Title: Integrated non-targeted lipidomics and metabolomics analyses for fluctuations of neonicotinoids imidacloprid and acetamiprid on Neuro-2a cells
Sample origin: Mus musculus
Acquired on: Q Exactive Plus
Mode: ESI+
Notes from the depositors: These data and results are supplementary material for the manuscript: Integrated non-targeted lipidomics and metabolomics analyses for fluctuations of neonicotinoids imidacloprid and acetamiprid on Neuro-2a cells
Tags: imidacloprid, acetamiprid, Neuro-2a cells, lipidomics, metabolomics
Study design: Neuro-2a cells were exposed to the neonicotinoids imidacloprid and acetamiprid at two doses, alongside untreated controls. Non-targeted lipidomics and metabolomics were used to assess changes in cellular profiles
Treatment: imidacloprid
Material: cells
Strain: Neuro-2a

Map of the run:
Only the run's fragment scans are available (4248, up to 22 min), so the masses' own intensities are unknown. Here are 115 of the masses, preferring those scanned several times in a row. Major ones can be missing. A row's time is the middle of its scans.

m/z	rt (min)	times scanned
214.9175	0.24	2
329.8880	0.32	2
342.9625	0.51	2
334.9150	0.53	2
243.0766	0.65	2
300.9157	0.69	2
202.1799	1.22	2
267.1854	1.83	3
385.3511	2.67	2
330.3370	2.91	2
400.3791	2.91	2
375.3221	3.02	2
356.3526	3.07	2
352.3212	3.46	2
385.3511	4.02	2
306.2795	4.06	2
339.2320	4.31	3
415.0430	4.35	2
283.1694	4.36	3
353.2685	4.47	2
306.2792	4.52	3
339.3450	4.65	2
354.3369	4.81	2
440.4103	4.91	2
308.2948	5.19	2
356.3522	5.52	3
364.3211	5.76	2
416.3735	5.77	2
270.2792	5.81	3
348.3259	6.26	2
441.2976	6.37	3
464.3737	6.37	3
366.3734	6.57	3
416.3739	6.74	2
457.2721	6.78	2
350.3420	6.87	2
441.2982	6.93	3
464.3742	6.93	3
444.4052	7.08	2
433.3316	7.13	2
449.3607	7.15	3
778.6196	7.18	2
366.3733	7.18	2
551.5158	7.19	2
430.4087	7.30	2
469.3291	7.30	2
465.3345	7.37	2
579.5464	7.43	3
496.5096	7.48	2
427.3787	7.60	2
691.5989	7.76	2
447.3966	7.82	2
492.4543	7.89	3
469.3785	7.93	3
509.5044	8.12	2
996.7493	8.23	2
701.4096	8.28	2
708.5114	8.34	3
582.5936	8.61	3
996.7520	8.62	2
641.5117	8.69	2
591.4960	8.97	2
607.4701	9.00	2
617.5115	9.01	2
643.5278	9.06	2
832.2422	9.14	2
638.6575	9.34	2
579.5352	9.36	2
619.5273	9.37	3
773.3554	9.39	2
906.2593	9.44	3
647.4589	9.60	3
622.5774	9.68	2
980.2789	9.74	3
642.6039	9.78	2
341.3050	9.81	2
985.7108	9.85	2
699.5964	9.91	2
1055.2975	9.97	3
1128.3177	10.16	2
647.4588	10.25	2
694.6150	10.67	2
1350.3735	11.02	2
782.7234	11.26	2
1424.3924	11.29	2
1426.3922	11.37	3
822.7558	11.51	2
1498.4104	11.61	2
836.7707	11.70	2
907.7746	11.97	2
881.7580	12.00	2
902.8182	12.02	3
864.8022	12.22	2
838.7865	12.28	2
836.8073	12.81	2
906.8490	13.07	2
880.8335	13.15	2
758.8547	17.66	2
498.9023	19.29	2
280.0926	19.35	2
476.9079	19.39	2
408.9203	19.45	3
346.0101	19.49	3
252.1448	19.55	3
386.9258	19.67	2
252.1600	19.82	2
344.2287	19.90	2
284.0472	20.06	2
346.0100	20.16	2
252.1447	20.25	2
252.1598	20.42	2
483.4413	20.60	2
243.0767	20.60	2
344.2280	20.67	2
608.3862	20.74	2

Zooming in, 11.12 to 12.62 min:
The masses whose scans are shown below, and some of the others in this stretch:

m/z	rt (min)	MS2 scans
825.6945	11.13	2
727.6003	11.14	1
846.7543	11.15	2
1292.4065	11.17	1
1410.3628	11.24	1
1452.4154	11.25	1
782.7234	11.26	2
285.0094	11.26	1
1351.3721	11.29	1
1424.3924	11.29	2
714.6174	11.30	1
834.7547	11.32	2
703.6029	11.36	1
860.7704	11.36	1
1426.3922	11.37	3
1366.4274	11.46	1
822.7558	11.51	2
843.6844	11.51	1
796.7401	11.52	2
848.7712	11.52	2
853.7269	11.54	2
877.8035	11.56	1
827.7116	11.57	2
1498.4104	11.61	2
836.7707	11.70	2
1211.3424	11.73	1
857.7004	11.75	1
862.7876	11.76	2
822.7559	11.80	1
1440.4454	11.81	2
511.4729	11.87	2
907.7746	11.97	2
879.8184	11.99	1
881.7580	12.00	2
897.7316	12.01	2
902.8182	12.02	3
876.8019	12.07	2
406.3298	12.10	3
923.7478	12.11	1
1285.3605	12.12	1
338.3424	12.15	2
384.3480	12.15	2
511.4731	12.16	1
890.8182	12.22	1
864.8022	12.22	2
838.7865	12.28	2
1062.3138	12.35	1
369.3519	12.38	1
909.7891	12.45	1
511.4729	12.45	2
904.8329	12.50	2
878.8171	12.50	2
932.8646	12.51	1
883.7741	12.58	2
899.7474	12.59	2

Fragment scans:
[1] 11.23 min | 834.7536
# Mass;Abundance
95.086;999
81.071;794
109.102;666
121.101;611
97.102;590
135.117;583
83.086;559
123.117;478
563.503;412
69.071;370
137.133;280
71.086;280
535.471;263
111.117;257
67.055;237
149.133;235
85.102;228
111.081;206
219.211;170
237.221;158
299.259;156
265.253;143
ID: Tentative composition C52H100NO6+.
Peak formulas, by exact mass: 563.503 = C36H67O4+; 535.471 = C34H63O4+; 299.259 = C18H35O3+; 265.253 = C18H33O+; 237.221 = C16H29O+; 219.211 = C16H27+; 149.133 = C11H17+; 137.133 = C10H17+; 135.117 = C10H15+; 121.101 = C9H13+; 111.117 = C8H15+; 111.081 = C7H11O+; 109.102 = C8H13+; 97.102 = C7H13+; 95.086 = C7H11+; 85.102 = C6H13+; 83.086 = C6H11+; 81.071 = C6H9+; 71.086 = C5H11+; 69.071 = C5H9+; 67.055 = C5H7+

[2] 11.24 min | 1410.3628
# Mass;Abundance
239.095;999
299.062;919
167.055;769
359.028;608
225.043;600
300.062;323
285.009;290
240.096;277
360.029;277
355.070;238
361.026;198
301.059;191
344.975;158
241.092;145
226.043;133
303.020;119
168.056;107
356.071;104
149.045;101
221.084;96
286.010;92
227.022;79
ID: Reads as siloxane background ion. (p = 0.95)

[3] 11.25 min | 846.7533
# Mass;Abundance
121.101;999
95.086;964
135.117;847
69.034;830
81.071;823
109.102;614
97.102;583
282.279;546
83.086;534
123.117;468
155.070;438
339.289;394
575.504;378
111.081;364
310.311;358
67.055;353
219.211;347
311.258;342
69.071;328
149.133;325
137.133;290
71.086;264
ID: The ion is C53H100NO6+. (p = 0.99). Likely class: Glycerolipids.
Peak formulas, by exact mass: 575.504 = C37H67O4+; 339.289 = C21H39O3+; 311.258 = C19H35O3+; 310.311 = C20H40NO+; 282.279 = C18H36NO+; 219.211 = C16H27+; 155.070 = C8H11O3+; 149.133 = C11H17+; 137.133 = C10H17+; 135.117 = C10H15+; 121.101 = C9H13+; 111.081 = C7H11O+; 109.102 = C8H13+; 97.102 = C7H13+; 95.086 = C7H11+; 83.086 = C6H11+; 81.071 = C6H9+; 71.086 = C5H11+; 69.071 = C5H9+; 69.034 = C4H5O+; 67.055 = C5H7+

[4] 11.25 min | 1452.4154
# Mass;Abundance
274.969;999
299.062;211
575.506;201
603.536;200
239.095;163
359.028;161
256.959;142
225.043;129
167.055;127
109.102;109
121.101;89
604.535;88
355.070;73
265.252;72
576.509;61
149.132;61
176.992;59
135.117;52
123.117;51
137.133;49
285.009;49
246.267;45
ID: Small ions: 135.117 C10H15+, 121.101 C9H13+, 109.102 C8H13+. Formula: undetermined. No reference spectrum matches.

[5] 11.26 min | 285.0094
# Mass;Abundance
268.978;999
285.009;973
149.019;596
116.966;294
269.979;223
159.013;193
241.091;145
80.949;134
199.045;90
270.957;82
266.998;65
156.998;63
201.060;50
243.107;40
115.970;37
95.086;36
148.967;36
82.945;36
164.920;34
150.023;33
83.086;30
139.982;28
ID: Formula: undetermined. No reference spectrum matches.

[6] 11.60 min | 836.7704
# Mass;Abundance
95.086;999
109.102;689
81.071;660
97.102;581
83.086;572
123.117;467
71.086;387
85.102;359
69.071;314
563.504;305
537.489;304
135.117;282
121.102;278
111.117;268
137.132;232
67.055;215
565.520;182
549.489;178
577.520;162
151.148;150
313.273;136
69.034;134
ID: [M+NH4]+ of TG 49:1, C52H98O6 (rule-based lipid annotation).
Peak formulas, by exact mass: 577.520 = C37H69O4+; 565.520 = C36H69O4+; 563.504 = C36H67O4+; 549.489 = C35H65O4+; 537.489 = C34H65O4+; 313.273 = C19H37O3+; 151.148 = C11H19+; 137.132 = C10H17+; 135.117 = C10H15+; 121.102 = C9H13+; 111.117 = C8H15+; 109.102 = C8H13+; 97.102 = C7H13+; 95.086 = C7H11+; 85.102 = C6H13+; 83.086 = C6H11+; 81.071 = C6H9+; 71.086 = C5H11+; 69.071 = C5H9+; 69.034 = C4H5O+; 67.055 = C5H7+

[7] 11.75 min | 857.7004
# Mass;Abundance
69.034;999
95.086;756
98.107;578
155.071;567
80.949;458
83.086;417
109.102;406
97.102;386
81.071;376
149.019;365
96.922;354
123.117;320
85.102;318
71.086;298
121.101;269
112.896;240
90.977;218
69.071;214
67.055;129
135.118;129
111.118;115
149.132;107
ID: Elutes with scan 6, and together they fit one molecule, C52H98O6, as [M+NH4]+ there and [M+K]+ here. So this ion is probably C52H98KO6+.
Peak formulas, by exact mass: 155.071 = C8H11O3+; 149.132 = C11H17+; 135.118 = C10H15+; 121.101 = C9H13+; 111.118 = C8H15+; 109.102 = C8H13+; 97.102 = C7H13+; 95.086 = C7H11+; 85.102 = C6H13+; 83.086 = C6H11+; 81.071 = C6H9+; 71.086 = C5H11+; 69.071 = C5H9+; 69.034 = C4H5O+; 67.055 = C5H7+

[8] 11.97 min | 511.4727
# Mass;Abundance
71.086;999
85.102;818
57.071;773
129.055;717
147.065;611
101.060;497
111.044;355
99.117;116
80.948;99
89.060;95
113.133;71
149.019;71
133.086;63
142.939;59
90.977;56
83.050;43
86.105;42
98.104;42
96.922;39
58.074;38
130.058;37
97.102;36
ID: The ion is C32H63O4+. (p = 0.98). Likely class: Fatty Acyls.
Peak formulas, by exact mass: 147.065 = C6H11O4+; 129.055 = C6H9O3+; 113.133 = C8H17+; 111.044 = C6H7O2+; 101.060 = C5H9O2+; 99.117 = C7H15+; 85.102 = C6H13+; 83.050 = C5H7O+; 71.086 = C5H11+; 57.071 = C4H9+

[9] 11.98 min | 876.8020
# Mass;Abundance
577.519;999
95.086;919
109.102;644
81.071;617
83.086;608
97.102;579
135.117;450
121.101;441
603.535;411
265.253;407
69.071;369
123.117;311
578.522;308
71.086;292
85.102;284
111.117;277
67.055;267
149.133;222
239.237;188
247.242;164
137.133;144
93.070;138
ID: [M+NH4]+ of TG 52:2, C55H102O6 (rule-based lipid annotation).
Peak formulas, by exact mass: 603.535 = C39H71O4+; 577.519 = C37H69O4+; 265.253 = C18H33O+; 247.242 = C18H31+; 239.237 = C16H31O+; 149.133 = C11H17+; 137.133 = C10H17+; 135.117 = C10H15+; 121.101 = C9H13+; 111.117 = C8H15+; 109.102 = C8H13+; 97.102 = C7H13+; 95.086 = C7H11+; 93.070 = C7H9+; 85.102 = C6H13+; 83.086 = C6H11+; 81.071 = C6H9+; 71.086 = C5H11+; 69.071 = C5H9+; 67.055 = C5H7+

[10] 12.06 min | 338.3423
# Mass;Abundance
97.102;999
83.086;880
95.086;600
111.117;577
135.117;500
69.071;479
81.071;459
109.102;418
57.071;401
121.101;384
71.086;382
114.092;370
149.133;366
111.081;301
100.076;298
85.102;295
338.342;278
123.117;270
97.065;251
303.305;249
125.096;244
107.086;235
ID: The ion is C22H44NO+. (p = 0.96). Likely class: Fatty Acyls.
Peak formulas, by exact mass: 338.342 = C22H44NO+ (precursor); 303.305 = C22H39+ (loss of H2O + NH3); 149.133 = C11H17+; 135.117 = C10H15+; 125.096 = C8H13O+; 121.101 = C9H13+; 114.092 = C6H12NO+; 111.117 = C8H15+; 111.081 = C7H11O+; 109.102 = C8H13+; 107.086 = C8H11+; 100.076 = C5H10NO+; 97.102 = C7H13+; 97.065 = C6H9O+; 95.086 = C7H11+; 85.102 = C6H13+; 83.086 = C6H11+; 81.071 = C6H9+; 71.086 = C5H11+; 69.071 = C5H9+; 57.071 = C4H9+

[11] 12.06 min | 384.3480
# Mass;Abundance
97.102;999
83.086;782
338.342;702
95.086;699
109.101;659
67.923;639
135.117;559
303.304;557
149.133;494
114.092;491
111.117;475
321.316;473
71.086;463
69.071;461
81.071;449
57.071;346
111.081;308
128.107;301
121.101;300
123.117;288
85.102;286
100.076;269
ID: C23H46NO3+; most likely C23H45NO3 as [M+H]+. No structure assigned. (p = 0.94).
Candidates for C23H45NO3 [M+H]+, with the chance of each: 23-amino-23-oxotricosanoic acid, NC(=O)CCCCCCCCCCCCCCCCCCCCCC(=O)O 14%; not listed 86%
Peak formulas, by exact mass: 338.342 = C22H44NO+ (loss of CH2O2); 321.316 = C22H41O+ (loss of CH5NO2); 303.304 = C22H39+; 149.133 = C11H17+; 135.117 = C10H15+; 128.107 = C7H14NO+; 121.101 = C9H13+; 114.092 = C6H12NO+; 111.117 = C8H15+; 111.081 = C7H11O+; 109.101 = C8H13+; 100.076 = C5H10NO+; 97.102 = C7H13+; 95.086 = C7H11+; 85.102 = C6H13+; 83.086 = C6H11+; 81.071 = C6H9+; 71.086 = C5H11+; 69.071 = C5H9+; 57.071 = C4H9+

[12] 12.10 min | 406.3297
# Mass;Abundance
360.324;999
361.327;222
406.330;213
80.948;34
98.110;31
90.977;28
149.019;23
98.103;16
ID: The ion is C23H45NNaO3+. Another ion of the same compound would help confirm this. (p = 0.95).
Peak formulas, by exact mass: 406.330 = C23H45NNaO3+ (precursor); 360.324 = C22H43NNaO+ (loss of CH2O2)

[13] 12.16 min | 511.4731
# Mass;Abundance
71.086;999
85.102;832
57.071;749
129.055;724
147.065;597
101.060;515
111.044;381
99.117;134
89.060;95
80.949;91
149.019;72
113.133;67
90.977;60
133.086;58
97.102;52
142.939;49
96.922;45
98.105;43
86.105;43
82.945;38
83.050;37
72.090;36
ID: The ion is C32H63O4+. (p = 0.98). Likely class: Fatty Acyls.
Peak formulas, by exact mass: 147.065 = C6H11O4+; 129.055 = C6H9O3+; 113.133 = C8H17+; 111.044 = C6H7O2+; 101.060 = C5H9O2+; 99.117 = C7H15+; 97.102 = C7H13+; 85.102 = C6H13+; 71.086 = C5H11+; 57.071 = C4H9+

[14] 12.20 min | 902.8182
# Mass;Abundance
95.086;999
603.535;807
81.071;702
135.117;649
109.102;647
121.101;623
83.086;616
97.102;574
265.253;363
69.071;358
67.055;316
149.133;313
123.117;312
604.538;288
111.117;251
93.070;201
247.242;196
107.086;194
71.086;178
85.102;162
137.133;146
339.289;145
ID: Level 3: TG 54:3 | C57H104O6 | [M+NH4]+.
Peak formulas, by exact mass: 603.535 = C39H71O4+; 339.289 = C21H39O3+; 265.253 = C18H33O+; 247.242 = C18H31+; 149.133 = C11H17+; 137.133 = C10H17+; 135.117 = C10H15+; 121.101 = C9H13+; 111.117 = C8H15+; 109.102 = C8H13+; 107.086 = C8H11+; 97.102 = C7H13+; 95.086 = C7H11+; 93.070 = C7H9+; 85.102 = C6H13+; 83.086 = C6H11+; 81.071 = C6H9+; 71.086 = C5H11+; 69.071 = C5H9+; 67.055 = C5H7+

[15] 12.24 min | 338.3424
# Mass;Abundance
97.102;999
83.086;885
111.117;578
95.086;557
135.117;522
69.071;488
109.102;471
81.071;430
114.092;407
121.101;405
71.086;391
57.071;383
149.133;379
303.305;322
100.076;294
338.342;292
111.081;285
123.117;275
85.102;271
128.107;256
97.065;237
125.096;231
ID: The ion is C22H44NO+. (p = 0.96). Likely class: Fatty Acyls.
Peak formulas, by exact mass: 338.342 = C22H44NO+ (precursor); 303.305 = C22H39+ (loss of H2O + NH3); 149.133 = C11H17+; 135.117 = C10H15+; 128.107 = C7H14NO+; 125.096 = C8H13O+; 121.101 = C9H13+; 114.092 = C6H12NO+; 111.117 = C8H15+; 111.081 = C7H11O+; 109.102 = C8H13+; 100.076 = C5H10NO+; 97.102 = C7H13+; 97.065 = C6H9O+; 95.086 = C7H11+; 85.102 = C6H13+; 83.086 = C6H11+; 81.071 = C6H9+; 71.086 = C5H11+; 69.071 = C5H9+; 57.071 = C4H9+

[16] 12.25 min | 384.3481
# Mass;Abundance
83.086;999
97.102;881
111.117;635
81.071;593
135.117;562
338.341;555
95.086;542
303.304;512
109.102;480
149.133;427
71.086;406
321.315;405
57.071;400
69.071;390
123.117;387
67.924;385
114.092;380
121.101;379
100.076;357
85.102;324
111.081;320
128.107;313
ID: The ion is C23H46NO3+. (p = 0.99).
Peak formulas, by exact mass: 321.315 = C22H41O+ (loss of CH5NO2); 303.304 = C22H39+; 149.133 = C11H17+; 135.117 = C10H15+; 128.107 = C7H14NO+; 121.101 = C9H13+; 114.092 = C6H12NO+; 111.117 = C8H15+; 111.081 = C7H11O+; 109.102 = C8H13+; 100.076 = C5H10NO+; 97.102 = C7H13+; 95.086 = C7H11+; 85.102 = C6H13+; 83.086 = C6H11+; 81.071 = C6H9+; 71.086 = C5H11+; 69.071 = C5H9+; 57.071 = C4H9+

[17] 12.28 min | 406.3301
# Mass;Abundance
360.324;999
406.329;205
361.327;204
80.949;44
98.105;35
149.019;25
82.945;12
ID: The ion is C23H45NNaO3+. Another ion of the same compound would help confirm this. (p = 0.97).
Peak formulas, by exact mass: 406.329 = C23H45NNaO3+ (precursor); 360.324 = C22H43NNaO+ (loss of CH2O2)

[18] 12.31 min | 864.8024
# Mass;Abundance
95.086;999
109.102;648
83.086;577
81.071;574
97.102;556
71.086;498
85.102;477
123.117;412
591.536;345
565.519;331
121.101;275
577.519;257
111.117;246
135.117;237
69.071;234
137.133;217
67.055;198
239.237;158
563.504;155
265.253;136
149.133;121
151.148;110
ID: Lipid: TG 51:1 (C54H102O6, [M+NH4]+).
Peak formulas, by exact mass: 591.536 = C38H71O4+; 577.519 = C37H69O4+; 565.519 = C36H69O4+; 563.504 = C36H67O4+; 265.253 = C18H33O+; 239.237 = C16H31O+; 151.148 = C11H19+; 149.133 = C11H17+; 137.133 = C10H17+; 135.117 = C10H15+; 121.101 = C9H13+; 111.117 = C8H15+; 109.102 = C8H13+; 97.102 = C7H13+; 95.086 = C7H11+; 85.102 = C6H13+; 83.086 = C6H11+; 81.071 = C6H9+; 71.086 = C5H11+; 69.071 = C5H9+; 67.055 = C5H7+

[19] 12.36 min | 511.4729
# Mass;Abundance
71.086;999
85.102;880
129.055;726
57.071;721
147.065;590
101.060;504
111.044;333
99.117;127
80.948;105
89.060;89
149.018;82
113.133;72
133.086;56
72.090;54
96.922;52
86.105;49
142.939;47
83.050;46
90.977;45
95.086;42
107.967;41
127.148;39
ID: The ion is C32H63O4+. (p = 0.92).
Peak formulas, by exact mass: 147.065 = C6H11O4+; 129.055 = C6H9O3+; 113.133 = C8H17+; 111.044 = C6H7O2+; 101.060 = C5H9O2+; 99.117 = C7H15+; 95.086 = C7H11+; 85.102 = C6H13+; 83.050 = C5H7O+; 71.086 = C5H11+; 57.071 = C4H9+

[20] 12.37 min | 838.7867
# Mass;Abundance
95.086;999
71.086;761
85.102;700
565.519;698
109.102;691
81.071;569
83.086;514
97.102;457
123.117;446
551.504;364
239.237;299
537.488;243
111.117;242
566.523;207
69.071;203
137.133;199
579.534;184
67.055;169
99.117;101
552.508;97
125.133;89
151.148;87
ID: triacylglycerol; TG 49:0; C52H100O6; [M+NH4]+.
Peak formulas, by exact mass: 565.519 = C36H69O4+; 551.504 = C35H67O4+; 537.488 = C34H65O4+; 239.237 = C16H31O+; 151.148 = C11H19+; 137.133 = C10H17+; 125.133 = C9H17+; 111.117 = C8H15+; 109.102 = C8H13+; 99.117 = C7H15+; 97.102 = C7H13+; 95.086 = C7H11+; 85.102 = C6H13+; 83.086 = C6H11+; 81.071 = C6H9+; 71.086 = C5H11+; 69.071 = C5H9+; 67.055 = C5H7+

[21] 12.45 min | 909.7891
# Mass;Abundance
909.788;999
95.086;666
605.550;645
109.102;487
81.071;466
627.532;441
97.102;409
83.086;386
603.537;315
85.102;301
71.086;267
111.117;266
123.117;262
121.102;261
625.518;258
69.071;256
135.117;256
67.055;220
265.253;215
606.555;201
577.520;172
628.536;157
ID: Tentative composition C57H106NaO6+.
Peak formulas, by exact mass: 909.788 = C57H106NaO6+ (precursor); 627.532 = C39H72NaO4+; 625.518 = C39H70NaO4+; 265.253 = C18H33O+; 135.117 = C10H15+; 121.102 = C9H13+; 111.117 = C8H15+; 109.102 = C8H13+; 97.102 = C7H13+; 95.086 = C7H11+; 85.102 = C6H13+; 83.086 = C6H11+; 81.071 = C6H9+; 71.086 = C5H11+; 69.071 = C5H9+; 67.055 = C5H7+

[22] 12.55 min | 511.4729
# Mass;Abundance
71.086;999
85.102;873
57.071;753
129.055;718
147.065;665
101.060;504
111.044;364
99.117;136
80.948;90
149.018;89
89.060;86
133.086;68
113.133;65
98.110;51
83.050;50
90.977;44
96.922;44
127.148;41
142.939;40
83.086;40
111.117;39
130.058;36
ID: The ion is C32H63O4+. (p = 0.98). Likely class: Fatty Acyls.
Peak formulas, by exact mass: 147.065 = C6H11O4+; 129.055 = C6H9O3+; 127.148 = C9H19+; 113.133 = C8H17+; 111.044 = C6H7O2+; 101.060 = C5H9O2+; 99.117 = C7H15+; 85.102 = C6H13+; 83.050 = C5H7O+; 71.086 = C5H11+; 57.071 = C4H9+

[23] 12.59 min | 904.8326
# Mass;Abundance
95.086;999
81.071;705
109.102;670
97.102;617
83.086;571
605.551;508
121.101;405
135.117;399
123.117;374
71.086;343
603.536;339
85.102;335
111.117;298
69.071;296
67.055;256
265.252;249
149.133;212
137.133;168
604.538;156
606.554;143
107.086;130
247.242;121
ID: triacylglycerol; TG 54:2; C57H106O6; [M+NH4]+.
Peak formulas, by exact mass: 605.551 = C39H73O4+; 603.536 = C39H71O4+; 265.252 = C18H33O+; 247.242 = C18H31+; 149.133 = C11H17+; 137.133 = C10H17+; 135.117 = C10H15+; 121.101 = C9H13+; 111.117 = C8H15+; 109.102 = C8H13+; 107.086 = C8H11+; 97.102 = C7H13+; 95.086 = C7H11+; 85.102 = C6H13+; 83.086 = C6H11+; 81.071 = C6H9+; 71.086 = C5H11+; 69.071 = C5H9+; 67.055 = C5H7+

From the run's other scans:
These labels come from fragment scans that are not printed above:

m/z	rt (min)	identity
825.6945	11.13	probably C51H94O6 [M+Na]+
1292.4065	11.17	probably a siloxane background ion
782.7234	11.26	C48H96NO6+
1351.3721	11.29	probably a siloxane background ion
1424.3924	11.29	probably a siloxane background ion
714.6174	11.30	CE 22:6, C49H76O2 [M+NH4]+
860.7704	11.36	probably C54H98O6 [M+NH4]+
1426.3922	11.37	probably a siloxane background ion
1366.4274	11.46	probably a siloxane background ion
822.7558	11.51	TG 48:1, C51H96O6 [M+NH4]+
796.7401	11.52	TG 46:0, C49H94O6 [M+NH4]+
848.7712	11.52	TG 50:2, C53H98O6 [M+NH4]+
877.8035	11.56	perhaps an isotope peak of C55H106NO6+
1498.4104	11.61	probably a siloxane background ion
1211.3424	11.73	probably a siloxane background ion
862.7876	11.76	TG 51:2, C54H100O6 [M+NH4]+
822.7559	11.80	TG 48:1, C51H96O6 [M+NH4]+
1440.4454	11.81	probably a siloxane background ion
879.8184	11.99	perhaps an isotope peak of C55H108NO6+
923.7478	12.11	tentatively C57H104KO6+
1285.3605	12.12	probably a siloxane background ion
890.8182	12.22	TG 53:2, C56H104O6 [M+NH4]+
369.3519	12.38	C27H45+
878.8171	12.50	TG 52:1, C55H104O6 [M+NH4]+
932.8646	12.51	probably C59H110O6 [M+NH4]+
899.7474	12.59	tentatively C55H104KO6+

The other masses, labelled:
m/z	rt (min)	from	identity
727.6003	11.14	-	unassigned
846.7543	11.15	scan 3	C53H100NO6+
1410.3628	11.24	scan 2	probably a siloxane background ion
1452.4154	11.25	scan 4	unassigned
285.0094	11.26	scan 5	unassigned
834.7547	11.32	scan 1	tentatively C52H100NO6+
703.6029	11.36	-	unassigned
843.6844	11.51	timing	probably [M+K]+ of the molecule that gives 822.7558 (TG 48:1)
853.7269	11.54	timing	probably [M+Na]+ of the molecule that gives 848.7712 (TG 50:2)
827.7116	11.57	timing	probably [M+Na]+ of the molecule that gives 822.7558 (TG 48:1)
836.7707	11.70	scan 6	TG 49:1, C52H98O6 [M+NH4]+
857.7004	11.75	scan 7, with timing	probably [M+K]+ of the molecule that gives 836.7707 (TG 49:1)
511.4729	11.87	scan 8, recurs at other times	C32H63O4+ (perhaps background, or a peak's tail)
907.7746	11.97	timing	probably [M+Na]+ of the molecule that gives 902.8182 (TG 54:3)
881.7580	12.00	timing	probably [M+Na]+ of the molecule that gives 876.8019 (TG 52:2)
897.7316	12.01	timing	probably [M+K]+ of the molecule that gives 876.8019 (TG 52:2)
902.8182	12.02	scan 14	TG 54:3, C57H104O6 [M+NH4]+
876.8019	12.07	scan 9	TG 52:2, C55H102O6 [M+NH4]+
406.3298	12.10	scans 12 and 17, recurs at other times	probably C23H45NNaO3+ (perhaps background, or a peak's tail)
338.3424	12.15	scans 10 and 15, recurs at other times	C22H44NO+ (perhaps background, or a peak's tail)
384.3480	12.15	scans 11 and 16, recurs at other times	probably C23H45NO3 [M+H]+ (perhaps background, or a peak's tail)
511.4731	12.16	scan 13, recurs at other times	C32H63O4+ (perhaps background, or a peak's tail)
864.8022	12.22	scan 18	TG 51:1, C54H102O6 [M+NH4]+
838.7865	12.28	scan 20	TG 49:0, C52H100O6 [M+NH4]+
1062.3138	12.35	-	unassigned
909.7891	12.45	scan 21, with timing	probably [M+Na]+ of the molecule that gives 904.8329 (TG 54:2)
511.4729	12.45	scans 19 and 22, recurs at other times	C32H63O4+ (perhaps background, or a peak's tail)
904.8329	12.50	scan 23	TG 54:2, C57H106O6 [M+NH4]+
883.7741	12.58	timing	probably [M+Na]+ of the molecule that gives 878.8171 (TG 52:1)

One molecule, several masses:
- At 11.51 min, 3 masses probably come from one molecule, TG 48:1 (C51H96O6): 822.7558 [M+NH4]+, 827.7116 [M+Na]+ and 843.6844 [M+K]+.
- At 11.52 min, 2 masses probably come from one molecule, TG 50:2 (C53H98O6): 848.7712 [M+NH4]+ and 853.7269 [M+Na]+.
- At 11.70 min, 2 masses probably come from one molecule, TG 49:1 (C52H98O6): 836.7707 [M+NH4]+ and 857.7004 [M+K]+.
- At 12.02 min, 2 masses probably come from one molecule, TG 54:3 (C57H104O6): 902.8182 [M+NH4]+ and 907.7746 [M+Na]+.
- At 12.07 min, 3 masses probably come from one molecule, TG 52:2 (C55H102O6): 876.8019 [M+NH4]+, 881.7580 [M+Na]+ and 897.7316 [M+K]+.
- At 12.50 min, 2 masses probably come from one molecule, TG 54:2 (C57H106O6): 904.8329 [M+NH4]+ and 909.7891 [M+Na]+.
- At 12.50 min, 2 masses probably come from one molecule, TG 52:1 (C55H104O6): 878.8171 [M+NH4]+ and 883.7741 [M+Na]+.